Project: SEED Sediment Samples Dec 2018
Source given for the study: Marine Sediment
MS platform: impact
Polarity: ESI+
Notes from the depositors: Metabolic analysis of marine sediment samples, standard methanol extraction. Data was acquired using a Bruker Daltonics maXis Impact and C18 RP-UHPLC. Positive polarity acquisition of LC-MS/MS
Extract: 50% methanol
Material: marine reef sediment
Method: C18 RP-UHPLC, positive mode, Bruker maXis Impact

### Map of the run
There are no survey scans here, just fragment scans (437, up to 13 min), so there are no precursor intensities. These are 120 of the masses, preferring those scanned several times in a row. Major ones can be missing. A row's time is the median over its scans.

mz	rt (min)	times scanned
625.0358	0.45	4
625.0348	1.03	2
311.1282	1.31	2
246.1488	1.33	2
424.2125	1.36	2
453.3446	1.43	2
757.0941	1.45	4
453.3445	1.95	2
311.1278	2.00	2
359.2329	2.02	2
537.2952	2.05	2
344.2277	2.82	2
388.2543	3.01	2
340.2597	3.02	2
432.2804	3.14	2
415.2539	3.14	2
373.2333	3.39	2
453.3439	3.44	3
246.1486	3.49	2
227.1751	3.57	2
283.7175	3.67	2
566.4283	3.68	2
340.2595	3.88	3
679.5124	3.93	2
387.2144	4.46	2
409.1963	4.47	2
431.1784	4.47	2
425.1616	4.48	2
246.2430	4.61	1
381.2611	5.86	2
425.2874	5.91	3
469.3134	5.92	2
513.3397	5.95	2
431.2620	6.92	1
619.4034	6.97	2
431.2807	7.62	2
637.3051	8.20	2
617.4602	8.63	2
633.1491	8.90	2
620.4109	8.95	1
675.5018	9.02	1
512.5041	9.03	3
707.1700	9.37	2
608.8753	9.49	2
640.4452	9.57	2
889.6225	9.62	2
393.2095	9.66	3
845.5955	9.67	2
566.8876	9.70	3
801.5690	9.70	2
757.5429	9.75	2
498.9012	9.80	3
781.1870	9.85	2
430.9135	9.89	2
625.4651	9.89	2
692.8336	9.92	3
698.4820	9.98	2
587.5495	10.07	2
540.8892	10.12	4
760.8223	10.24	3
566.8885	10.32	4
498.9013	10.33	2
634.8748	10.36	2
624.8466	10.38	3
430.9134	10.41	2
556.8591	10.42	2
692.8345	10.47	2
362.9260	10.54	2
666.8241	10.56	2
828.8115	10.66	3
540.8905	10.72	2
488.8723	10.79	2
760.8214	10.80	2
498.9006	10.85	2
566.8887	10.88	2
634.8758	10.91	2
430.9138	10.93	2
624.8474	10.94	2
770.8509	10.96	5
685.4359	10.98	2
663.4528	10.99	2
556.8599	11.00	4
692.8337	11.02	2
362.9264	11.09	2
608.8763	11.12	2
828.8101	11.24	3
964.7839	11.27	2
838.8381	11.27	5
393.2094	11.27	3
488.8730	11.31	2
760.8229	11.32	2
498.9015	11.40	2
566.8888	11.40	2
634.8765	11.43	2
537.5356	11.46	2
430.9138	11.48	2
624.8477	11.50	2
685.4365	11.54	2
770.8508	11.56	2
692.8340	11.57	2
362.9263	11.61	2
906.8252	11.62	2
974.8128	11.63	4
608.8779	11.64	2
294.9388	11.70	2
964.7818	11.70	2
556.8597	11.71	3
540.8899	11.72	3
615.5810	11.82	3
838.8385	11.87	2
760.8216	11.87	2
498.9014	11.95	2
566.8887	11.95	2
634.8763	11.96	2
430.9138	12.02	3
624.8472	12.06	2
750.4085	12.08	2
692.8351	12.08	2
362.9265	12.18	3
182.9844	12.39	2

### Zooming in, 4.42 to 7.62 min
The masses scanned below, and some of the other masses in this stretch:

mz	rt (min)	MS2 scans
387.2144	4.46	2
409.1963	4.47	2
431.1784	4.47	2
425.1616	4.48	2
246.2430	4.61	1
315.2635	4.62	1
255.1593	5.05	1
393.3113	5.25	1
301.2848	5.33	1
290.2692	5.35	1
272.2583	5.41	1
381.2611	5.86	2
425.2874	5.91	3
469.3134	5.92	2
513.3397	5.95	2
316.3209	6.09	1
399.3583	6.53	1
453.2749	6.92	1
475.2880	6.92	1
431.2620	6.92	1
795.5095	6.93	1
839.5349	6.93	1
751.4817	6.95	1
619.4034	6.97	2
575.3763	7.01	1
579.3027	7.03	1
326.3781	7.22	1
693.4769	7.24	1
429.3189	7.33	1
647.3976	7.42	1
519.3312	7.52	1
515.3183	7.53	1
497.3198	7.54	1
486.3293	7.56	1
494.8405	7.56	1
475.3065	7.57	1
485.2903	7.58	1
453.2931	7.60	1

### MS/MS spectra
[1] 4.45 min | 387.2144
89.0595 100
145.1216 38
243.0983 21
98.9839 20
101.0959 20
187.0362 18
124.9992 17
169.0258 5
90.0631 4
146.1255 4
Likely bis[2-(2-butoxyethoxy)ethyl] hydrogen phosphate, CCCCOCCOCCOP(=O)(O)OCCOCCOCCCC (C16H35O8P, [M+H]+). Confidence 0.70.
Peaks:
  243.0983 = C8H20O6P+ (*OP(=O)(O)OCCOCCOCCCC)
  187.0362 = C4H12O6P+
  169.0258 = C4H10O5P+
  145.1216 = C8H17O2+ (*CCOCCOCCCC)
  124.9992 = C2H6O4P+
  101.0959 = C6H13O+ (*CCOCCCC)
  98.9839 = H4O4P+
  89.0595 = C4H9O2+
Chance of each structure for C16H35O8P [M+H]+:
  0.70 bis[2-(2-butoxyethoxy)ethyl] hydrogen phosphate, CCCCOCCOCCOP(=O)(O)OCCOCCOCCCC
  0.30 none of these

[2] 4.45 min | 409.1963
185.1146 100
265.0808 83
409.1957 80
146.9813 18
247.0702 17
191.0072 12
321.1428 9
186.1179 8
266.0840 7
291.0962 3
Elutes with scan 1, and together they fit one molecule, C16H35O8P, as [M+H]+ there and [M+Na]+ here. Tentatively bis[2-(2-butoxyethoxy)ethyl] hydrogen phosphate, CCCCOCCOCCOP(=O)(O)OCCOCCOCCCC (C16H35O8P, [M+Na]+). Confidence 0.69. Likely class: Organic phosphoric acids and derivatives.
Peaks:
  409.1957 = C16H35NaO8P+ (precursor)
  321.1428 = C12H27NaO6P+ (C4H8O2 lost)
  265.0808 = C8H19NaO6P+ (C8H16O2 lost)
  247.0702 = C8H17NaO5P+ (C8H18O3 lost)
  191.0072 = C4H9NaO5P+
  185.1146 = C8H18NaO3+
  146.9813 = C2H5NaO4P+
Chance of each structure for C16H35O8P [M+Na]+:
  0.69 bis[2-(2-butoxyethoxy)ethyl] hydrogen phosphate, CCCCOCCOCCOP(=O)(O)OCCOCCOCCCC
  0.31 none of these

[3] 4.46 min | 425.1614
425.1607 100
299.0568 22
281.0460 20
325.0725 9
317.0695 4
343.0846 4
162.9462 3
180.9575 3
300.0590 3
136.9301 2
Reads as metal adduct ion. Confidence 0.51.

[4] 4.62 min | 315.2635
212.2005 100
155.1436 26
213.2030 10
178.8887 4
Tentatively 2-[3-(decanoylamino)propyl-dimethylazaniumyl]acetate, CCCCCCCCCC(=O)NCCC[N+](C)(C)CC(=O)[O-] (C17H34N2O3, [M+H]+). Confidence 0.54.
Peaks:
  212.2005 = C13H26NO+ (C4H9NO2 lost)
  155.1436 = C10H19O+ (C7H16N2O2 lost)
Chance of each structure for C17H34N2O3 [M+H]+:
  0.54 2-[3-(decanoylamino)propyl-dimethylazaniumyl]acetate, CCCCCCCCCC(=O)NCCC[N+](C)(C)CC(=O)[O-]
  0.46 none of these

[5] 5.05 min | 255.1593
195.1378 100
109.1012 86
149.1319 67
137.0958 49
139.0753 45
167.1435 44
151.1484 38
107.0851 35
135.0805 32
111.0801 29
Likely formula C14H22O4 ([M+H]+, ion C14H23O4+). Confidence 0.88.
Peaks:
  195.1378 = C12H19O2+ (C2H4O2 lost)
  167.1435 = C11H19O+ (C3H4O3 lost)
  151.1484 = C11H19+ (C3H4O4 lost)
  149.1319 = C11H17+ (C3H6O4 lost)
  139.0753 = C8H11O2+ (C6H12O2 lost)
  137.0958 = C9H13O+ (C5H10O3 lost)
  135.0805 = C9H11O+ (C5H12O3 lost)
  111.0801 = C7H11O+ (C7H12O3 lost)
  109.1012 = C8H13+ (C6H10O4 lost)
  107.0851 = C8H11+ (C6H12O4 lost)

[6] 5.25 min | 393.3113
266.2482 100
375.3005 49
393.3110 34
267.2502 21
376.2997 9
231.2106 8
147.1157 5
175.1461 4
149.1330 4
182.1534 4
Neutral losses: H2O to 375.3005. Formula candidates: C23H41N2O3+ 0.96. Top candidate: [M+H]+ of C23H40N2O3. Under C23H41N2O3+: fragment formulas: 375.3005 C23H39N2O2+, 266.2482 C17H32NO+, 231.2106 C17H27+, 182.1534 C11H20NO+, 149.1330 C11H17+, 147.1157 C11H15+.

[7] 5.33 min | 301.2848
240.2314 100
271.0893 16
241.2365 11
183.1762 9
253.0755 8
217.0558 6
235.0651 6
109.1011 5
[M+H]+ of C17H36N2O2; a weak lead is lauramidopropyl dimethylamine oxide, CCCCCCCCCCCC(=O)NCCC[N+](C)(C)[O-] or something close to it. A better scan would help confirm this. Confidence 0.55.
Peaks:
  240.2314 = C15H30NO+ (C2H7NO lost)
  109.1011 = C8H13+

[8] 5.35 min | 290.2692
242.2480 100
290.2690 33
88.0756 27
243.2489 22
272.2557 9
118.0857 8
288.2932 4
Tentative composition C16H36NO3+. Confidence 0.50.
Peaks:
  290.2690 = C16H36NO3+ (precursor)
  242.2480 = C15H32NO+ (CH4O2 lost)
  118.0857 = C5H12NO2+ (C11H24O lost)
  88.0756 = C4H10NO+
Chance of each structure for C16H36NO3 [M]+:
  0.43 dodecyl-hydroxy-bis(2-hydroxyethyl)azanium, CCCCCCCCCCCC[N+](O)(CCO)CCO
  0.57 none of these

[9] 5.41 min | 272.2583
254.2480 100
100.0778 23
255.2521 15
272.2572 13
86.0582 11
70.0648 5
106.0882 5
Tentative composition C16H34NO2+. A better scan would help confirm this. Confidence 0.88.
Peaks:
  272.2572 = C16H34NO2+ (precursor)
  254.2480 = C16H32NO+ (H2O lost)
  70.0648 = C4H8N+

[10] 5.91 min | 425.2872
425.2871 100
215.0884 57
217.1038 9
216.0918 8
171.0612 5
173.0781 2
Likely formula C22H42O6 ([M+Na]+, ion C22H42NaO6+). Confidence 0.76.
Peaks:
  425.2871 = C22H42NaO6+ (precursor)
  217.1038 = C8H18NaO5+
  215.0884 = C8H16NaO5+
  173.0781 = C6H14NaO4+

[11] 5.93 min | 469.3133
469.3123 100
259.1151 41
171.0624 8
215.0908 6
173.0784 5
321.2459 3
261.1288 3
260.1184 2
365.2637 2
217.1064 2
Formula candidates: C24H46NaO7+ 0.45.

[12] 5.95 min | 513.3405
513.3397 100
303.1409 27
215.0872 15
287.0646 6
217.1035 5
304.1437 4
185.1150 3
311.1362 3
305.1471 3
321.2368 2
Likely formula C26H50O8 ([M+Na]+, ion C26H50NaO8+). A better scan would help confirm this. Confidence 0.71.
Peaks:
  513.3397 = C26H50NaO8+ (precursor)
  303.1409 = C12H24NaO7+
  217.1035 = C8H18NaO5+
  185.1150 = C8H18NaO3+

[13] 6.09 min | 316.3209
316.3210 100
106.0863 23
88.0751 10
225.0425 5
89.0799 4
Composition C19H42NO2+; not identified further. Confidence 0.92.
Peaks:
  316.3210 = C19H42NO2+ (precursor)
  106.0863 = C4H12NO2+
  88.0751 = C4H10NO+

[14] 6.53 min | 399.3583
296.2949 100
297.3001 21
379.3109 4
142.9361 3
[M+H]+ of C23H46N2O3; a weak lead is pendecamaine, CCCCCCCCCCCCCCCC(=O)NCCC[N+](C)(C)CC(=O)[O-] or something close to it. Confidence 0.59.
Peaks:
  296.2949 = C19H38NO+ (C4H9NO2 lost)

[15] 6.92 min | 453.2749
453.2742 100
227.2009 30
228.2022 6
Tentatively Repaglinide, CCOc1cc(CC(=O)NC(CC(C)C)c2ccccc2N2CCCCC2)ccc1C(=O)O (C27H36N2O4, [M+H]+). A better scan would help confirm this. Confidence 0.56.
Peaks:
  453.2742 = C27H37N2O4+ (precursor)
  227.2009 = C14H27O2+
Chance of each structure for C27H36N2O4 [M+H]+:
  0.56 Repaglinide, CCOc1cc(CC(=O)NC(CC(C)C)c2ccccc2N2CCCCC2)ccc1C(=O)O
  0.44 none of these

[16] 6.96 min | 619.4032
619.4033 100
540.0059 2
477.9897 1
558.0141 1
Tentative composition C30H60NaO11+. A better scan would help confirm this.

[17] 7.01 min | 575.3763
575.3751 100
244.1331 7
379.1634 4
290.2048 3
Tentative composition C28H56NaO10+. A better scan would help confirm this.

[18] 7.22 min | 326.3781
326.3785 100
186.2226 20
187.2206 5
Composition C22H48N+; not identified further. A better scan would help confirm this.

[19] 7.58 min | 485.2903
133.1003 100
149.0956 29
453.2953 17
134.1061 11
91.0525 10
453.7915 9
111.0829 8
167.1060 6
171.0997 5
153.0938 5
Tentatively CCCc1ccc(C2OC(C(O)CO)C3OC(c4ccc(CCC)cc4)OC(CCC)C3O2)cc1 (C29H40O6, [M+H]+). A better scan would help confirm this. Confidence 0.56.
Peaks:
  167.1060 = C10H15O2+
  149.0956 = C10H13O+
  133.1003 = C10H13+
Chance of each structure for C29H40O6 [M+H]+:
  0.56 CCCc1ccc(C2OC(C(O)CO)C3OC(c4ccc(CCC)cc4)OC(CCC)C3O2)cc1
  0.44 none of these

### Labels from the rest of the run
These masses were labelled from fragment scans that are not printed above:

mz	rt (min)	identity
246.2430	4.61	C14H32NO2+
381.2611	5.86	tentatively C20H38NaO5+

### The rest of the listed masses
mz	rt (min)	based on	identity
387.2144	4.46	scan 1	likely bis[2-(2-butoxyethoxy)ethyl] hydrogen phosphate, C16H35O8P [M+H]+, usually a lab contaminant
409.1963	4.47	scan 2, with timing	probably [M+Na]+ of the molecule that gives 387.2144 (C16H35O8P), usually a lab contaminant
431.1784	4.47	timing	probably [M+2Na-H]+ of the molecule that gives 387.2144 (C16H35O8P), usually a lab contaminant
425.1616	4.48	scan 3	probably a metal adduct ion
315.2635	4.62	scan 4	tentatively 2-[3-(decanoylamino)propyl-dimethylazaniumyl]acetate, C17H34N2O3 [M+H]+, usually a lab contaminant
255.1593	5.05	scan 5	probably C14H22O4 [M+H]+
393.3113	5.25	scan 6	no label
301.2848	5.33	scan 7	tentatively lauramidopropyl dimethylamine oxide or an isomer, C17H36N2O2 [M+H]+, usually a lab contaminant
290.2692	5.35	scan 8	tentatively C16H36NO3+
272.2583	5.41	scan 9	tentatively C16H34NO2+
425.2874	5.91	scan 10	probably C22H42O6 [M+Na]+
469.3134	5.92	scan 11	no label
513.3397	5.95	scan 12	probably C26H50O8 [M+Na]+
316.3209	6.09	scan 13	C19H42NO2+
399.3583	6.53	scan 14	tentatively pendecamaine or an isomer, C23H46N2O3 [M+H]+, usually a lab contaminant
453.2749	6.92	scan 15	tentatively Repaglinide, C27H36N2O4 [M+H]+
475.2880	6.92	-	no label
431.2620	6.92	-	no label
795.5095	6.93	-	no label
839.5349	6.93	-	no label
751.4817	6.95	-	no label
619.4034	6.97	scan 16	tentatively C30H60NaO11+
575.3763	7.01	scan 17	tentatively C28H56NaO10+
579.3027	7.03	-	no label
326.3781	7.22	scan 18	probably C22H48N+
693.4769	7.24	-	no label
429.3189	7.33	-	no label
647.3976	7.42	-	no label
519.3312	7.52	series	likely an ethoxylated polymer, in a series 44.026 Da apart in neutral mass
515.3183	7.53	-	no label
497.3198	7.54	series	likely an ethoxylated polymer, in a series 44.026 Da apart in neutral mass
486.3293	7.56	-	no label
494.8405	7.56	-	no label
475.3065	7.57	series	likely an ethoxylated polymer, in a series 44.026 Da apart in neutral mass
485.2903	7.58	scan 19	tentatively CCCc1ccc(C2OC(C(O)CO)C3OC(c4ccc(CCC)cc4)OC(CCC)C3O2)cc1, C29H40O6 [M+H]+
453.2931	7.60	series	likely an ethoxylated polymer, in a series 44.026 Da apart in neutral mass

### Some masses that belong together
- At 4.46 min, 3 masses probably come from one molecule, likely bis[2-(2-butoxyethoxy)ethyl] hydrogen phosphate (C16H35O8P), usually a lab contaminant: 387.2144 [M+H]+, 409.1963 [M+Na]+ and 431.1784 [M+2Na-H]+.